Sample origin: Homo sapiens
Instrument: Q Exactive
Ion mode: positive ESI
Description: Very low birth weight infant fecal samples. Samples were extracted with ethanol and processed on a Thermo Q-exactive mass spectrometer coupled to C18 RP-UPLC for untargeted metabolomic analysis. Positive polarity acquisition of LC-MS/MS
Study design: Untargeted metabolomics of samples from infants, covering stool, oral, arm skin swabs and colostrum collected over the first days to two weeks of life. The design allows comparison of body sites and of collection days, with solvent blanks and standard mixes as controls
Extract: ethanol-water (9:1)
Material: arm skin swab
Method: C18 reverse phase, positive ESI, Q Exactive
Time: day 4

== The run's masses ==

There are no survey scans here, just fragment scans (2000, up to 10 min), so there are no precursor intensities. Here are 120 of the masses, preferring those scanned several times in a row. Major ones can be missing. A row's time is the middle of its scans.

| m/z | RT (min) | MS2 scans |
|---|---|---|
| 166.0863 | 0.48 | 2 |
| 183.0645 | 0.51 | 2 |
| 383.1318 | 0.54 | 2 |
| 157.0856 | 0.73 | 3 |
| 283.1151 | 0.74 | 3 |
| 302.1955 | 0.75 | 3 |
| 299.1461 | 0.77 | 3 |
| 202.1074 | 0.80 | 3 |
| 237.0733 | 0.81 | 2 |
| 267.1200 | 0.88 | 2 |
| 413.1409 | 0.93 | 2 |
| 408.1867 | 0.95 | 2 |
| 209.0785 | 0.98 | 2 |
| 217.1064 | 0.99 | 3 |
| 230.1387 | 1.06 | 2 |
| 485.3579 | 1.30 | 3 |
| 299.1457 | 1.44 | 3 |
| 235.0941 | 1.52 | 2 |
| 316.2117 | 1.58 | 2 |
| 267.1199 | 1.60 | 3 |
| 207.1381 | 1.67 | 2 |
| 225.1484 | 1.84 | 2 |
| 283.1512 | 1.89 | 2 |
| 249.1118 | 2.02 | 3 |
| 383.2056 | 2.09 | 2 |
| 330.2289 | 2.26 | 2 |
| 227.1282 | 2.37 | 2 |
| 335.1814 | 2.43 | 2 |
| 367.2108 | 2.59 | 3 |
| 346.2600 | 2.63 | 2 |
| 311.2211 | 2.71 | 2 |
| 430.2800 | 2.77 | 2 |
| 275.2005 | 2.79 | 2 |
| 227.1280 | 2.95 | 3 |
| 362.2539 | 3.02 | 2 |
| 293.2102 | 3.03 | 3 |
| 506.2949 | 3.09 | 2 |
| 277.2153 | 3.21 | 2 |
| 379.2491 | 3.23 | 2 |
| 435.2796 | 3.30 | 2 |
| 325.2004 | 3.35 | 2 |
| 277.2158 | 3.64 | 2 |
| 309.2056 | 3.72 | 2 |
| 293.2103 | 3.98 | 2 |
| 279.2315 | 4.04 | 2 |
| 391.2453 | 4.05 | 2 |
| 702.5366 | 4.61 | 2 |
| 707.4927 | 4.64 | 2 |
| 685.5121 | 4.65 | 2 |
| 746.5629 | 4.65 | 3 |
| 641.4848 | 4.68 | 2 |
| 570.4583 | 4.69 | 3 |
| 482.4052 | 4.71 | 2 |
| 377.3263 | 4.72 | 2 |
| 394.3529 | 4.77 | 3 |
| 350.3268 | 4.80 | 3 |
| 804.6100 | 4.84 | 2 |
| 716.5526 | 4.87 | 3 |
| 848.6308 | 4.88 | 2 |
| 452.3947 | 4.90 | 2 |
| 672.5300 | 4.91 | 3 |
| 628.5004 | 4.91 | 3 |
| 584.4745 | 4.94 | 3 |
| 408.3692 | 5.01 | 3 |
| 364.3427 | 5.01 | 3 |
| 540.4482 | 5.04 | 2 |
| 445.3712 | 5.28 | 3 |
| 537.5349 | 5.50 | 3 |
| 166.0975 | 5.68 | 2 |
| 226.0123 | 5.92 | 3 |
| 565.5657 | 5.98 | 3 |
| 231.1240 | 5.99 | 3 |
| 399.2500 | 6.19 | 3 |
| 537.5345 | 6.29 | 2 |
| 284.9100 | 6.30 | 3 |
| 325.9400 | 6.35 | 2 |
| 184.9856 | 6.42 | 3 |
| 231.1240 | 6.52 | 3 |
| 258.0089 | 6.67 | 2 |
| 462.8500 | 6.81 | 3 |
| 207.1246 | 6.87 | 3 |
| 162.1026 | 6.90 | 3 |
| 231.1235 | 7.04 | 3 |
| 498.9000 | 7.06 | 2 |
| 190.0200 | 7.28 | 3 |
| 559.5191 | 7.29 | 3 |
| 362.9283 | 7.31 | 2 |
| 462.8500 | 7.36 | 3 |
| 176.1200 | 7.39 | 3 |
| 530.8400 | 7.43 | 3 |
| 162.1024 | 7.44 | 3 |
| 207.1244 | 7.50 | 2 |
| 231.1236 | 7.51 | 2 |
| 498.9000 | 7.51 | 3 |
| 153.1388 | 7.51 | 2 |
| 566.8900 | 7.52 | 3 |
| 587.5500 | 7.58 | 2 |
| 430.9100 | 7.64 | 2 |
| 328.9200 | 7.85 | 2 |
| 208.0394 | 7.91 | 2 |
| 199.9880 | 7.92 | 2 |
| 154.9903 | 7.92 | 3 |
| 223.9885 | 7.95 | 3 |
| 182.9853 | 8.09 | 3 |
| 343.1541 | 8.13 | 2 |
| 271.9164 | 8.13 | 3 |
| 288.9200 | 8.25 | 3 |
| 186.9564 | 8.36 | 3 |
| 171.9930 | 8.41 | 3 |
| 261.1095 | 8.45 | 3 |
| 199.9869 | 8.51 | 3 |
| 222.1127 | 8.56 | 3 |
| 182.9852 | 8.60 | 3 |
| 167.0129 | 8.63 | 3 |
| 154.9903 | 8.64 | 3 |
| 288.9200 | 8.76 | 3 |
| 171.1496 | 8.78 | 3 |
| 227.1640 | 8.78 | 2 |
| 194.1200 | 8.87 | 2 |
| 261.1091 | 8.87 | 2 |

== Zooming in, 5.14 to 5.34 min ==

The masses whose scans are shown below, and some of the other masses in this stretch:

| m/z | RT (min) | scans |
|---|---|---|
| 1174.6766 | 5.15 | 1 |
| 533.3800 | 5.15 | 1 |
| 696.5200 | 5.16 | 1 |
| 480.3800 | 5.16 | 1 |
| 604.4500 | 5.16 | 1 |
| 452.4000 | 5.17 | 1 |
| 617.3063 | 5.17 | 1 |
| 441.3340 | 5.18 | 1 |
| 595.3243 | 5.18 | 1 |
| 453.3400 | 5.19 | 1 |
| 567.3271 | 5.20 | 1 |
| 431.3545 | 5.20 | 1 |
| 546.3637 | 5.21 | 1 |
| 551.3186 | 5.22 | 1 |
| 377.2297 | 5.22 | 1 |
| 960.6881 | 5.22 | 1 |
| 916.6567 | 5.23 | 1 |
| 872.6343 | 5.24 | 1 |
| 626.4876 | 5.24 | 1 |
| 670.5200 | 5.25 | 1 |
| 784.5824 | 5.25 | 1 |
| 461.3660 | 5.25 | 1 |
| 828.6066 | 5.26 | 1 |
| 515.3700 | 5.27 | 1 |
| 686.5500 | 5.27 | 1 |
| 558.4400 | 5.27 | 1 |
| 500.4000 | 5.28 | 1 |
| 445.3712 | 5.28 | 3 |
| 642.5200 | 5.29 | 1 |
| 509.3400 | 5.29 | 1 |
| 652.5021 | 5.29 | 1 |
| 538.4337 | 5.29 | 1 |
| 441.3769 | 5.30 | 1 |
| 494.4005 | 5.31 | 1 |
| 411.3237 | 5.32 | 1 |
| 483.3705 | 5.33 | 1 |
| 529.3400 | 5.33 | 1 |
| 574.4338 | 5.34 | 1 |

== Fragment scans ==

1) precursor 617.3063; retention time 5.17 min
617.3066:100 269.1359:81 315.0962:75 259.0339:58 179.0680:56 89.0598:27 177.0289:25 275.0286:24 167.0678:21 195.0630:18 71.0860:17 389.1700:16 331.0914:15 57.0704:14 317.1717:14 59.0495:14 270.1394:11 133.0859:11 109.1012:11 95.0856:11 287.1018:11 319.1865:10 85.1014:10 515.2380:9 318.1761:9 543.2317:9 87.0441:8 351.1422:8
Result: Small ions: 109.1012 C8H13+, 89.0598 C4H9O2+, 71.0860 C5H11+, 59.0495 C3H7O+, 57.0704 C4H9+. No formula scored well. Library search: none.

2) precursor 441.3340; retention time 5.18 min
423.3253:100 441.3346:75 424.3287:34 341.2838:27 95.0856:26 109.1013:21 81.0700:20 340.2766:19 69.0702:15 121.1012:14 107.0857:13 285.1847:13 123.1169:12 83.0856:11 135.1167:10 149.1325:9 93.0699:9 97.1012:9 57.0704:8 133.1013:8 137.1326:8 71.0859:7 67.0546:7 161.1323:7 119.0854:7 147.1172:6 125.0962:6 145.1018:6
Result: Mass differences fit H2O to 423.3253. The ion is C29H45O3+. This scan alone may not settle the call.

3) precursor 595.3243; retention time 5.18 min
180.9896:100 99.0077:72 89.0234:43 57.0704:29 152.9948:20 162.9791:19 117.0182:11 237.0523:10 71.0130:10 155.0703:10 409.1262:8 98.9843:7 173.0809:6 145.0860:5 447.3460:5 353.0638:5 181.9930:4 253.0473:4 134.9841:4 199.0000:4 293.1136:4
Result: Peaks explained: 180.9896 C4H6O6P+, 99.0077 C4H3O3+. Tentative composition C28H52O11P+.

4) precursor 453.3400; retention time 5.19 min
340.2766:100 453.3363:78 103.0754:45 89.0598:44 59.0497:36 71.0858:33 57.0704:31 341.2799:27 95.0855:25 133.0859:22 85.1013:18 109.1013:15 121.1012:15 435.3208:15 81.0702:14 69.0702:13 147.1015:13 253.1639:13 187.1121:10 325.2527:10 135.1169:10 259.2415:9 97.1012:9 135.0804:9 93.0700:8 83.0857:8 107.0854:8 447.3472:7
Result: Tentative composition C30H45O3+. This scan alone may not settle the call.

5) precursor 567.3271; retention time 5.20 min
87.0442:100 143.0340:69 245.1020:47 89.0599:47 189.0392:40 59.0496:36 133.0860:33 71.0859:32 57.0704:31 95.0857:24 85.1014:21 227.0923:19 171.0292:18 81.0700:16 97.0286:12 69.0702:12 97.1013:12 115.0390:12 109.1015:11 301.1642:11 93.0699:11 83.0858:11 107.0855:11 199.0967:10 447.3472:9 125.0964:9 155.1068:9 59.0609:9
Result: Small ions: 89.0599 C4H9O2+, 87.0442 C4H7O2+, 71.0859 C5H11+, 59.0496 C3H7O+, 57.0704 C4H9+. Ranked ion formulas (unconfirmed): C29H47N2O9+ 0.10. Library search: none.

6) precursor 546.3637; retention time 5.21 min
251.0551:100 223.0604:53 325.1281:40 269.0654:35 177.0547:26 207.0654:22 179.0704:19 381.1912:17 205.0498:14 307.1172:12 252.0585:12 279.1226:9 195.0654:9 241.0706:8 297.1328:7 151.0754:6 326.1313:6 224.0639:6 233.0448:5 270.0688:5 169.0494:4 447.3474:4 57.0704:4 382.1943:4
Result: Fragments: 251.0551 C12H11O6+, 223.0604 C11H11O5+. Likely formula C28H48O9 ([M+NH4]+, ion C28H52NO9+).

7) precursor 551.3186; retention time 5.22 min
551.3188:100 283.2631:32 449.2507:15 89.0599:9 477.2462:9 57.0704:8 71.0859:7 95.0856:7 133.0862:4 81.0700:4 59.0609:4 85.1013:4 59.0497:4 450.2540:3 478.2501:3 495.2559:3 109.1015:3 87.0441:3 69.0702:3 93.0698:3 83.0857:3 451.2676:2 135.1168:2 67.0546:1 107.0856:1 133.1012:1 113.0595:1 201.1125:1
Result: Elutes with scan 6, and together they fit one molecule, C28H48O9, as [M+NH4]+ there and [M+Na]+ here. The ion is then C28H48NaO9+.

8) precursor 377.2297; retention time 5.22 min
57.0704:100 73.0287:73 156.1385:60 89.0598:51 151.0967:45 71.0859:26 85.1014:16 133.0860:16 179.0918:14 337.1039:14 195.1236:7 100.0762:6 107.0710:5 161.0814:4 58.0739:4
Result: Tentative composition C22H33O5+. May be an in-source fragment.

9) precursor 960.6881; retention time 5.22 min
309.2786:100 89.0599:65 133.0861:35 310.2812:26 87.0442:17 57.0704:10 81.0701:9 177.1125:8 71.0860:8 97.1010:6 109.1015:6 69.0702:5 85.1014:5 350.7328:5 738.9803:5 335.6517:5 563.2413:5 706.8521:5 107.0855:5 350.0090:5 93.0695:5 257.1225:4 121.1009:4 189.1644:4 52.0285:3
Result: Small ions: 89.0599 C4H9O2+, 87.0442 C4H7O2+, 81.0701 C6H9+, 71.0860 C5H11+, 57.0704 C4H9+. No formula scored well. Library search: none.

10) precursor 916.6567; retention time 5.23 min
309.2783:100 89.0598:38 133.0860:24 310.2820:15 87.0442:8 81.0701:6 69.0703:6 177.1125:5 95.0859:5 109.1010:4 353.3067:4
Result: Peaks explained: 309.2783 C20H37O2+, 89.0598 C4H9O2+. [M+NH4]+ of C46H90O16; probably CCCCCCCCC=CCCCCCCCC(=O)OCCOCCOCCOCCOCCOCCOCCOCCOCCOCCOCCOCCOCCOCCO or a near isomer.

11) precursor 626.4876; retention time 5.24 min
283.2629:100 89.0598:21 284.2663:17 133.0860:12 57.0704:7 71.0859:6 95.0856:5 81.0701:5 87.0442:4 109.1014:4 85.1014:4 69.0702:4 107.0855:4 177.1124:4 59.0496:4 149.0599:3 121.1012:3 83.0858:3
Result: Assigned ions: 283.2629 C18H35O2+, 89.0598 C4H9O2+. [M+NH4]+ of C32H64O10; probably CCCCCCCCCCCCCCCC(=O)OCCOCCOCCOCCOCCOCCOCCOCCO or a near isomer. Likely class: Fatty Acyls.

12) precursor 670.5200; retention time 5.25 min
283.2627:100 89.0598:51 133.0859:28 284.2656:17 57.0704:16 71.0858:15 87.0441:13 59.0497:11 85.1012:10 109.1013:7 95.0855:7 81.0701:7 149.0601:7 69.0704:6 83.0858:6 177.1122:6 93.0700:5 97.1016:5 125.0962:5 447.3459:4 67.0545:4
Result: Small ions: 89.0598 C4H9O2+, 87.0441 C4H7O2+, 71.0858 C5H11+, 59.0497 C3H7O+, 57.0704 C4H9+. Ranked ion formulas (unconfirmed): C38H72NO8+ 0.11. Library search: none.

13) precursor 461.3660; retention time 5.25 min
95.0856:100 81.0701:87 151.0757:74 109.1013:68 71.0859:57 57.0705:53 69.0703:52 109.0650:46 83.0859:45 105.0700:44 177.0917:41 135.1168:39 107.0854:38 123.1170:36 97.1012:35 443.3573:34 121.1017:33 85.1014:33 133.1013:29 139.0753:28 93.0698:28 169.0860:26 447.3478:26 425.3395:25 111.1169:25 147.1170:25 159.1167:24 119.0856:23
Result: Mass differences fit H2O to 443.3573. Small ions: 109.1013 C8H13+, 95.0856 C7H11+, 81.0701 C6H9+, 71.0859 C5H11+, 57.0705 C4H9+. Ranked ion formulas (unconfirmed): C26H53O4S+ 0.56. Top candidate: [M+H]+ of C26H52O4S. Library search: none.

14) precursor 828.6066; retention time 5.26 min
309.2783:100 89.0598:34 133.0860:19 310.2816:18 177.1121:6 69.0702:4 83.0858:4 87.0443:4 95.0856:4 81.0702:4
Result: Tentatively CCCCCCCCC=CCCCCCCCC(=O)OCCOCCOCCOCCOCCOCCOCCOCCOCCOCCOCCOCCO or a related isomer (C42H82O14, [M+NH4]+).

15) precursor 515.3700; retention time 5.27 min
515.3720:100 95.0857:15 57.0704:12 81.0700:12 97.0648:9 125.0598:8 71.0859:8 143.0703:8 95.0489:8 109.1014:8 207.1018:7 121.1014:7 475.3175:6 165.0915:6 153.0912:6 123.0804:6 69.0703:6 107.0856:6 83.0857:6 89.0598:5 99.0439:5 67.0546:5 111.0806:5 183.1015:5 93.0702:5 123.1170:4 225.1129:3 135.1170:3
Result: Tentative composition C30H52NaO5+. This ion alone may not settle the call.

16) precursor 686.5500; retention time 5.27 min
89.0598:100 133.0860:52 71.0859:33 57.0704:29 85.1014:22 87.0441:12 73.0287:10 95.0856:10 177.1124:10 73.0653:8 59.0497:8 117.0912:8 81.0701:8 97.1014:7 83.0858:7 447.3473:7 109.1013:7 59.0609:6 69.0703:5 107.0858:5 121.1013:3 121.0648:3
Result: Small ions: 89.0598 C4H9O2+, 87.0441 C4H7O2+, 85.1014 C6H13+, 71.0859 C5H11+, 57.0704 C4H9+. No formula scored well. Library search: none.

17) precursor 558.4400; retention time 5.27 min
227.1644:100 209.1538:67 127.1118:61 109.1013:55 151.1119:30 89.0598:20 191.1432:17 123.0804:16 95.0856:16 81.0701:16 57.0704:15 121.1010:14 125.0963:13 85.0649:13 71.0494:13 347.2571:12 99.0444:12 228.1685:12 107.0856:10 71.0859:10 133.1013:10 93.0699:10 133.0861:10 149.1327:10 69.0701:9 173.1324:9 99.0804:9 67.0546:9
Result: Tentative composition C31H60NO7+. This spectrum alone may not be enough to confirm it.

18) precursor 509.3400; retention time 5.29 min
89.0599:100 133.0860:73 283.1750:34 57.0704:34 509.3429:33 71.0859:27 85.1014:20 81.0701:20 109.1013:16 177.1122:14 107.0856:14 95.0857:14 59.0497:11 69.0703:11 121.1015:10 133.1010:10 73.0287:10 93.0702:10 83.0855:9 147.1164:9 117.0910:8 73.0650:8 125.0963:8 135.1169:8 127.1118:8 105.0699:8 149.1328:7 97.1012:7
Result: Small ions: 89.0599 C4H9O2+, 85.1014 C6H13+, 81.0701 C6H9+, 71.0859 C5H11+, 57.0704 C4H9+. No formula scored well. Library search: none.

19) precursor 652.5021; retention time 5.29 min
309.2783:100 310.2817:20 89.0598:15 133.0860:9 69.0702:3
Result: Tentatively CCCCCCCCC=CCCCCCCCC(=O)OCCOCCOCCOCCOCCOCCOCCOCCO or a related isomer (C34H66O10, [M+NH4]+).

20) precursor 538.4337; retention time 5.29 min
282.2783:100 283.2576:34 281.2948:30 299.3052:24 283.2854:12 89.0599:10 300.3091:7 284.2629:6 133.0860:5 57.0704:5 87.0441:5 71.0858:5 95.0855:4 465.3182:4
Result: Peaks explained: 282.2783 C18H36NO+, 87.0441 C4H7O2+, 71.0858 C5H11+, 57.0704 C4H9+. Tentative composition C28H60NO8+.

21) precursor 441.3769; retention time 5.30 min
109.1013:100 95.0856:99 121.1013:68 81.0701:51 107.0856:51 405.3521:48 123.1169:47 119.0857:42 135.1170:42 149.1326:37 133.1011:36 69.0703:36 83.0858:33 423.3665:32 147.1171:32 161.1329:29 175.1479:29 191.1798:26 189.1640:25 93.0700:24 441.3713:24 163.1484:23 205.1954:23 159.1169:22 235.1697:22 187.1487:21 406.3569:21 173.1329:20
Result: Mass differences fit H2O to 423.3665. Likely formula C30H48O2 ([M+H]+, ion C30H49O2+). Likely class: Prenol lipids.
Candidates for C30H48O2 [M+H]+, with the chance of each:
0.08 allobetulone, CC1(C)CCC23CCC4(C)C(CCC5C6(C)CCC(=O)C(C)(C)C6CCC54C)C2C1OC3
0.06 Canophyllal, CC1C(=O)CCC2C1(C)CCC1C2(C)CCC2(C)C3CC(C)(C)CCC3(C=O)CCC12C
0.86 none of these

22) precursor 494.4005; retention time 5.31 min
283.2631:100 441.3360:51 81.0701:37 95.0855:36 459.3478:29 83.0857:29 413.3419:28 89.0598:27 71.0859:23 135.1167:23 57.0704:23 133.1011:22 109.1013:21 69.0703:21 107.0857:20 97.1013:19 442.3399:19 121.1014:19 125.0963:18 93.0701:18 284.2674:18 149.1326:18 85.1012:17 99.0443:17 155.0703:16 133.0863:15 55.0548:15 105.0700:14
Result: Small ions: 95.0855 C7H11+, 89.0598 C4H9O2+, 83.0857 C6H11+, 81.0701 C6H9+, 71.0859 C5H11+. No formula scored well. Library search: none.

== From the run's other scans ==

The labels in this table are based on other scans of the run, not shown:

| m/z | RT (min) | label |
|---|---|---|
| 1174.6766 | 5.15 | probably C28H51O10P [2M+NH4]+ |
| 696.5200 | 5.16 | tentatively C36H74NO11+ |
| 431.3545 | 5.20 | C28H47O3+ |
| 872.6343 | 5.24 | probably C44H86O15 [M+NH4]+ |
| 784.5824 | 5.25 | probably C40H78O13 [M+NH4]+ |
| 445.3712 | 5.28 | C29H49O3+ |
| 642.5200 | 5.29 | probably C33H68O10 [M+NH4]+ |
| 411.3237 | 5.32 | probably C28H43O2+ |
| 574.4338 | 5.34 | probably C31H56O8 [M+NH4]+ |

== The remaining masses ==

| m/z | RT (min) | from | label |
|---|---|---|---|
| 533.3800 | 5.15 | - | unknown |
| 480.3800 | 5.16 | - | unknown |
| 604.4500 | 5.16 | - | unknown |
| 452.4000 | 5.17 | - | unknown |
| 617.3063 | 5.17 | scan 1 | unknown |
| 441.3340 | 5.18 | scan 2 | probably C29H45O3+ |
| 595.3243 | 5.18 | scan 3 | tentatively C28H52O11P+ |
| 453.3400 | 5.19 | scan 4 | tentatively C30H45O3+ |
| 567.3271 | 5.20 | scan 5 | unknown |
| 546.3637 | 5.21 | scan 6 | probably C28H48O9 [M+NH4]+ |
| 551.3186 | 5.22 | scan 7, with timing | probably [M+Na]+ of the molecule that gives 546.3637 (C28H48O9) |
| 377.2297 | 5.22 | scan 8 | tentatively C22H33O5+ |
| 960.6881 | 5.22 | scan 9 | unknown |
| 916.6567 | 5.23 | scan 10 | likely CCCCCCCCC=CCCCCCCCC(=O)OCCOCCOCCOCCOCCOCCOCCOCCOCCOCCOCCOCCOCCOCCO or an isomer, C46H90O16 [M+NH4]+, usually a lab contaminant |
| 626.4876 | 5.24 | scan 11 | likely CCCCCCCCCCCCCCCC(=O)OCCOCCOCCOCCOCCOCCOCCOCCO or an isomer, C32H64O10 [M+NH4]+, usually a lab contaminant |
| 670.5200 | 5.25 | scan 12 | unknown |
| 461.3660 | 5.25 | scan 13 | unknown |
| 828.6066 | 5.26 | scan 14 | tentatively CCCCCCCCC=CCCCCCCCC(=O)OCCOCCOCCOCCOCCOCCOCCOCCOCCOCCOCCOCCO or an isomer, C42H82O14 [M+NH4]+, usually a lab contaminant |
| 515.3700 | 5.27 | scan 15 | tentatively C30H52NaO5+ |
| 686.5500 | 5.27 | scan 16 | unknown |
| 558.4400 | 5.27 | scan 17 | tentatively C31H60NO7+ |
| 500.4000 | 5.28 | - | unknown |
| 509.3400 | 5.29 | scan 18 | unknown |
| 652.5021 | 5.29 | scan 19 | tentatively CCCCCCCCC=CCCCCCCCC(=O)OCCOCCOCCOCCOCCOCCOCCOCCO or an isomer, C34H66O10 [M+NH4]+, usually a lab contaminant |
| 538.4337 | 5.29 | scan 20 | tentatively C28H60NO8+ |
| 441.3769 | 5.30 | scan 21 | probably C30H48O2 [M+H]+ |
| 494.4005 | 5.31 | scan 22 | unknown |
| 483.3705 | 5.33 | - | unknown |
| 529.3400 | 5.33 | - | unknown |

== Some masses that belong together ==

- At 5.21 min, 2 masses probably come from one molecule, C28H48O9: 546.3637 [M+NH4]+ and 551.3186 [M+Na]+.